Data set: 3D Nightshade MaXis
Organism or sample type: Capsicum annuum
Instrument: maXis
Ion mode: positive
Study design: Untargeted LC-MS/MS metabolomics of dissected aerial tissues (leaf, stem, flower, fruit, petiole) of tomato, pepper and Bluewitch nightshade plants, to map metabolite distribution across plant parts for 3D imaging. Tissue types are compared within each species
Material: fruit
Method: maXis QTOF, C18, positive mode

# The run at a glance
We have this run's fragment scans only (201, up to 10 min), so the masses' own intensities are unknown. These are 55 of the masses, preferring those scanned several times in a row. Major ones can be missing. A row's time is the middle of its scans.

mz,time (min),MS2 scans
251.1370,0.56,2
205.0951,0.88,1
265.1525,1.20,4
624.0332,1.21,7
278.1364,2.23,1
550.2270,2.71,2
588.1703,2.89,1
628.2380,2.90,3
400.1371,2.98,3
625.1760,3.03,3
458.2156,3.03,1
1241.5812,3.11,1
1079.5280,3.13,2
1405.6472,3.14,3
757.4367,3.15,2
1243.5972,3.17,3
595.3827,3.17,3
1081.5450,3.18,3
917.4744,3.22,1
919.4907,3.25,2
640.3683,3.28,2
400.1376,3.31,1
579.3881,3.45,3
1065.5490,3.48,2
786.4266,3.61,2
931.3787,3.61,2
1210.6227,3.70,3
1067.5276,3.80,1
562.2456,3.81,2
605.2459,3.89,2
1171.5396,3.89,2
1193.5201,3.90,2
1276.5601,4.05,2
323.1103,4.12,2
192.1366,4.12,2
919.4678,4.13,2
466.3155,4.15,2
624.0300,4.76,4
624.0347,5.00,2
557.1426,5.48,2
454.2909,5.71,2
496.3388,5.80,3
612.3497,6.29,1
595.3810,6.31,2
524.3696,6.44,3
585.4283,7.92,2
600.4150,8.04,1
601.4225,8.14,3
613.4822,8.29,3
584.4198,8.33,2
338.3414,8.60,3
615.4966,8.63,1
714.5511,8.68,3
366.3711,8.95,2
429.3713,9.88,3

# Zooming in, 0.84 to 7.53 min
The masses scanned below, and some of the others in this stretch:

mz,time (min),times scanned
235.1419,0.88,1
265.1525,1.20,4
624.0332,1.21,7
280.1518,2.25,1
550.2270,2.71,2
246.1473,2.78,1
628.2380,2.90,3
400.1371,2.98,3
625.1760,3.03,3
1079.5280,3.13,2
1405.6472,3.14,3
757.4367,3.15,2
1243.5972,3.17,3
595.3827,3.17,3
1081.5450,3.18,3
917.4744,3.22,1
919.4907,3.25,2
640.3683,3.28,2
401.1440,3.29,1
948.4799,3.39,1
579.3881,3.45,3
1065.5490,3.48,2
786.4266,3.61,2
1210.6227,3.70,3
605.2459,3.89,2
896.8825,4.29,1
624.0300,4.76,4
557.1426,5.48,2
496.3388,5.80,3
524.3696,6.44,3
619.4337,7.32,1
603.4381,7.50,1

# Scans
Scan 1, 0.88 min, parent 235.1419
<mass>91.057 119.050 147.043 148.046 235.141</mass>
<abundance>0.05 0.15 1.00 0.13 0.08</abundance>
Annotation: [M+H]+ of C13H18N2O2; best candidate, uncertain: Coumaroyl putrescin, NCCCCNC(=O)C=Cc1ccc(O)cc1.
Chance of each structure for C13H18N2O2 [M+H]+: 0.58 Coumaroyl putrescin, NCCCCNC(=O)C=Cc1ccc(O)cc1 | 0.42 something else
Peak assignments: 119.050 C8H7O+ | 147.043 C9H7O2+ (loss of C4H12N2) | 235.141 precursor

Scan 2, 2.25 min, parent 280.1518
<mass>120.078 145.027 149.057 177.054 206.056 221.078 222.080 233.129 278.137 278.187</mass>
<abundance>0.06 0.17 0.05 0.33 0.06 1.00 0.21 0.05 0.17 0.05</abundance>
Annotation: Likely Feruloylcholine, COc1cc(C=CC(=O)OCC[N+](C)(C)C)ccc1O (C15H22NO4, [M]+).
Chance of each structure for C15H22NO4 [M]+: 0.75 Feruloylcholine, COc1cc(C=CC(=O)OCC[N+](C)(C)C)ccc1O | 0.05 COc1ccc(C=CC(=O)OCC[N+](C)(C)C)cc1O | 0.20 something else
Peak assignments: 145.027 C9H5O2+ | 177.054 C10H9O3+ feruloyl acylium | 221.078 C12H13O4+ (piece *CCOC(=O)C=Cc1ccc(O)c(OC)c1)

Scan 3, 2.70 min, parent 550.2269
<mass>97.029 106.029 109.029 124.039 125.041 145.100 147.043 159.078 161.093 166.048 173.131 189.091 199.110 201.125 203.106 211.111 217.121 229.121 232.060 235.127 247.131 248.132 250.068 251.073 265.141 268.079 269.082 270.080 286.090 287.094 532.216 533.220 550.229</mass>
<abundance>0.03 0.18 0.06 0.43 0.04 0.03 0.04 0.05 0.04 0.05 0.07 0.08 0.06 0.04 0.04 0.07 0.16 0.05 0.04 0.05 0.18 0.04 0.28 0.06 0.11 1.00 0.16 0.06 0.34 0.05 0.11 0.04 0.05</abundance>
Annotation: C27H36NO11+; most likely C27H35NO11 as [M+H]+. No structure assigned.
Peak assignments: 106.029 C6H4NO+ | 109.029 C6H5O2+ | 124.039 C6H6NO2+ | 166.048 C8H8NO3+ | 173.131 C13H17+ | 189.091 C12H13O2+ | 199.110 C14H15O+ | 211.111 C15H15O+ | 217.121 C14H17O2+ | 229.121 C15H17O2+ | 232.060 C12H10NO4+ | 247.131 C15H19O3+ | 265.141 C15H21O4+ | 268.079 C12H14NO6+ | 270.080 C8H16NO9+ | 286.090 C12H16NO7+ | 532.216 C27H34NO10+ (loss of H2O) | 550.229 precursor

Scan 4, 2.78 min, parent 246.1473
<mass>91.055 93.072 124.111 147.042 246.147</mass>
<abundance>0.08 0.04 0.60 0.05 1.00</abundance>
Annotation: [M+H]+ of C15H19NO2; best candidate, uncertain: 3beta-Benzoyloxytropane, CN1C2CCC1CC(OC(=O)c1ccccc1)C2. Class: Benzene and substituted derivatives.
Chance of each structure for C15H19NO2 [M+H]+: 0.64 3beta-Benzoyloxytropane, CN1C2CCC1CC(OC(=O)c1ccccc1)C2 | 0.36 something else
Peak assignments: 91.055 C7H7+ | 124.111 C8H14N+ | 147.042 C9H7O2+ (loss of C6H13N) | 246.147 precursor

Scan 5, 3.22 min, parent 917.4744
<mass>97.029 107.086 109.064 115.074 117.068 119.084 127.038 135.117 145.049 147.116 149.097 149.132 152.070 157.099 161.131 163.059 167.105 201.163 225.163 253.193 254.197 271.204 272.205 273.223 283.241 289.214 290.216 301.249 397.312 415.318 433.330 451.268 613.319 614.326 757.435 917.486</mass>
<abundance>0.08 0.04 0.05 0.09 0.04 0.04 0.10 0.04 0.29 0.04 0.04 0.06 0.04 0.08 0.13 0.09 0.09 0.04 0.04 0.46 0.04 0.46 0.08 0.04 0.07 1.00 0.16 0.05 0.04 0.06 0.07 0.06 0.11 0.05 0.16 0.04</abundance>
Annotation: Best ion formula, uncertain: C45H73O19+. Class: Steroids and steroid derivatives.
Chance of each structure for C45H72O19 [M+H]+: 0.23 CC(CCC1(O)OC2CC3C4CC=C5CC(OC6OC(C)C(OC7OC(CO)C(O)C(O)C7O)C(O)C6O)CCC5(C)C4CC(=O)C3(C)C2C1C)COC1OC(CO)C(O)C(O)C1O | 0.77 something else
Peak assignments: 97.029 C5H5O2+ | 109.064 C7H9O+ | 115.074 C6H11O2+ | 127.038 C6H7O3+ | 145.049 C6H9O4+ | 147.116 C11H15+ | 149.097 C10H13O+ | 149.132 C11H17+ | 161.131 C12H17+ | 163.059 C6H11O5+ | 167.105 C10H15O2+ | 201.163 C15H21+ | 225.163 C17H21+ | 253.193 C19H25+ | 271.204 C19H27O+ | 283.241 C21H31+ | 289.214 C19H29O2+ | 415.318 C27H43O3+ | 433.330 C27H45O4+ | 451.268 C25H39O7+ | 613.319 C31H49O12+ | 757.435 C39H65O14+

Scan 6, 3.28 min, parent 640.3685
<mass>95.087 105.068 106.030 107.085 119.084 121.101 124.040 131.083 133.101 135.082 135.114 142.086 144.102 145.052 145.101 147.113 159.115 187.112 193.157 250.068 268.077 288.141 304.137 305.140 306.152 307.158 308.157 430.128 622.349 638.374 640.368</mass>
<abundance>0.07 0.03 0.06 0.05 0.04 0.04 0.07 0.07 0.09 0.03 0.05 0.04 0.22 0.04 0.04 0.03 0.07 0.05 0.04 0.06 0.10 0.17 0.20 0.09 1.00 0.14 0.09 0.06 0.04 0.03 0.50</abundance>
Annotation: Best ion formula, uncertain: C33H54NO11+.
Chance of each structure for C33H53NO11 [M+H]+: 0.17 CC(O)(CC(=O)OCC1=CC(O)C2(C)CCC(C(C)(C)O)C2CC2OC2(C)C(=O)CC1)CC(=O)OC(CC(=O)[O-])C[N+](C)(C)C (in silico) | 0.83 something else
Peak assignments: 107.085 C8H11+ | 119.084 C9H11+ | 121.101 C9H13+ | 124.040 C6H6NO2+ | 133.101 C10H13+ | 144.102 C7H14NO2+ | 145.101 C11H13+ | 159.115 C12H15+ | 187.112 C13H15O+ | 250.068 C12H12NO5+ | 288.141 C13H22NO6+ | 304.137 C13H22NO7+ | 306.152 C13H24NO7+ | 640.368 precursor

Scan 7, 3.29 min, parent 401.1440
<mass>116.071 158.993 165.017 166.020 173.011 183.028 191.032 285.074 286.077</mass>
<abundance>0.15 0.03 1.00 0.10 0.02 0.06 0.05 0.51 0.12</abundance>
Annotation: C21H22NO7+; most likely C21H21NO7 as [M+H]+. No structure assigned. The selected precursor is its M+1 isotope peak.

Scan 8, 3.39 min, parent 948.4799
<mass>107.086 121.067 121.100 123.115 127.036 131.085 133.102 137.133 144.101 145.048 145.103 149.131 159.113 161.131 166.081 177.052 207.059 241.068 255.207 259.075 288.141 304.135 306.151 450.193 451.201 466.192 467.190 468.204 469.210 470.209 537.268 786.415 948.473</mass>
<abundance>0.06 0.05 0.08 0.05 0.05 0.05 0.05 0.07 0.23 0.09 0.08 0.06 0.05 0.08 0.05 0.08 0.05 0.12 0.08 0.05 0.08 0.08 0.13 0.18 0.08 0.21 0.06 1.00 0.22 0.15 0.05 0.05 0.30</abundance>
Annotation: By mass alone: 137.133 C10H17+, 133.102 C10H13+, 121.100 C9H13+, 107.086 C8H11+.

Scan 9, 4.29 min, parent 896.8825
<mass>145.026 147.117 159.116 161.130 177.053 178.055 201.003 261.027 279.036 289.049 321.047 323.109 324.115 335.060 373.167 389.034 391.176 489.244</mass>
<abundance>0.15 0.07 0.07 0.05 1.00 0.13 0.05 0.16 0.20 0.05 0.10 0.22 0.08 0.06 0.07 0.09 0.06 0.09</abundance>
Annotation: By mass alone: 159.116 C12H15+, 147.117 C11H15+.

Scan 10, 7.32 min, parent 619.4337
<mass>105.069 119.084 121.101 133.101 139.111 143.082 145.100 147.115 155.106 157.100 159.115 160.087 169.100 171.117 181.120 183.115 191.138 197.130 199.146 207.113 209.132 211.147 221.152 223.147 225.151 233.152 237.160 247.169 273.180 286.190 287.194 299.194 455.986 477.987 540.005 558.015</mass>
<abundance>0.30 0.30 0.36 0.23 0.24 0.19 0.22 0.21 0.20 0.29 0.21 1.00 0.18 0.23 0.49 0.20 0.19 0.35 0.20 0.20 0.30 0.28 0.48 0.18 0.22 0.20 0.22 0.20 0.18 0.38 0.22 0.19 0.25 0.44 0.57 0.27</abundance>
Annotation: C40H59O5+; most likely C40H58O5 as [M+H]+. No structure assigned.
Peak assignments: 105.069 C8H9+ | 119.084 C9H11+ | 121.101 C9H13+ | 133.101 C10H13+ | 139.111 C9H15O+ | 145.100 C11H13+ | 147.115 C11H15+ | 155.106 C9H15O2+ | 157.100 C12H13+ | 159.115 C12H15+ | 169.100 C13H13+ | 171.117 C13H15+ | 181.120 C11H17O2+ | 183.115 C14H15+ | 199.146 C15H19+ | 209.132 C16H17+ | 211.147 C16H19+ | 221.152 C14H21O2+ | 223.147 C17H19+ | 233.152 C15H21O2+ | 247.169 C16H23O2+

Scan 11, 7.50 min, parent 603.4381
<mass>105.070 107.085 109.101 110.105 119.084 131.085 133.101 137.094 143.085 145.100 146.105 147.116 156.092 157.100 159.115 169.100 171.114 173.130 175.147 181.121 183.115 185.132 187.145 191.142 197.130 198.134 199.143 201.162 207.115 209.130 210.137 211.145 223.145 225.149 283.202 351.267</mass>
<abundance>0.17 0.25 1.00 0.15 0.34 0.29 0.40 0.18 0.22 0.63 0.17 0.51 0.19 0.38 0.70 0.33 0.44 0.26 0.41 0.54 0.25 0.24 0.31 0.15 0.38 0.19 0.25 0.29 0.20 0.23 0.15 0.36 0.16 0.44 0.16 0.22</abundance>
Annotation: Best ion formula, uncertain: C40H59O4+. Class: Prenol lipids.
Peak assignments: 105.070 C8H9+ | 107.085 C8H11+ | 109.101 C8H13+ | 119.084 C9H11+ | 131.085 C10H11+ | 133.101 C10H13+ | 137.094 C9H13O+ | 143.085 C11H11+ | 145.100 C11H13+ | 147.116 C11H15+ | 157.100 C12H13+ | 169.100 C13H13+ | 173.130 C13H17+ | 175.147 C13H19+ | 181.121 C11H17O2+ | 183.115 C14H15+ | 185.132 C14H17+ | 191.142 C13H19O+ | 197.130 C15H17+ | 201.162 C15H21+ | 207.115 C16H15+ | 209.130 C16H17+ | 223.145 C17H19+ | 225.149 C13H21O3+ | 351.267 C25H35O+

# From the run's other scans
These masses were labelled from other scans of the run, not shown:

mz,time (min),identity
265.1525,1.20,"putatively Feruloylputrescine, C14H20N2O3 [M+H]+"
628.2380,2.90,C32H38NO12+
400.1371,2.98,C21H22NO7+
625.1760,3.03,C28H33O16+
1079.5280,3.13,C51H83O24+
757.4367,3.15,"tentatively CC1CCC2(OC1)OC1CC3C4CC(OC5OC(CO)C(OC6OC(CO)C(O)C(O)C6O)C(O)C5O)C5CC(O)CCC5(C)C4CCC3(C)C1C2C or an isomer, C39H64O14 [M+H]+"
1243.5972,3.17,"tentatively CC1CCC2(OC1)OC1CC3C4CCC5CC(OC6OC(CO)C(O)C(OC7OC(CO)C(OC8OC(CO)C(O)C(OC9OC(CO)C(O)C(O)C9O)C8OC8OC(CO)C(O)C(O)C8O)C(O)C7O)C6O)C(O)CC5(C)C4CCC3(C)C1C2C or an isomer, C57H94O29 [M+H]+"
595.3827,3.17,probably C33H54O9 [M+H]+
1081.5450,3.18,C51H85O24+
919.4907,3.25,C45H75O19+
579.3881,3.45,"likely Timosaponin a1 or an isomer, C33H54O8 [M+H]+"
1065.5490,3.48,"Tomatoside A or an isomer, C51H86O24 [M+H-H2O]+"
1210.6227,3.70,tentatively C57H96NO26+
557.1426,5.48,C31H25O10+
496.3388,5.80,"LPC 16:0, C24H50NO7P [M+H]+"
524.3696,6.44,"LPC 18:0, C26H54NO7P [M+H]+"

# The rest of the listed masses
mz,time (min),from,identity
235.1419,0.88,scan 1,"tentatively Coumaroyl putrescin, C13H18N2O2 [M+H]+"
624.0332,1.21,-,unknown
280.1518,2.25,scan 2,"likely Feruloylcholine, C15H22NO4 [M]+"
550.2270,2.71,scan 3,probably C27H35NO11 [M+H]+
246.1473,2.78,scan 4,"tentatively 3beta-Benzoyloxytropane, C15H19NO2 [M+H]+"
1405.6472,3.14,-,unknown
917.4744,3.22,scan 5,tentatively C45H73O19+
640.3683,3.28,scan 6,tentatively C33H54NO11+
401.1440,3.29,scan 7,perhaps an isotope peak of C21H22NO7+
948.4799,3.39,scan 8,unknown
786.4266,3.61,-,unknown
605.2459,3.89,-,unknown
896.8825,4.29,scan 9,unknown
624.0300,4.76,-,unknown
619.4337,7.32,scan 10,probably C40H58O5 [M+H]+
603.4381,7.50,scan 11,tentatively C40H59O4+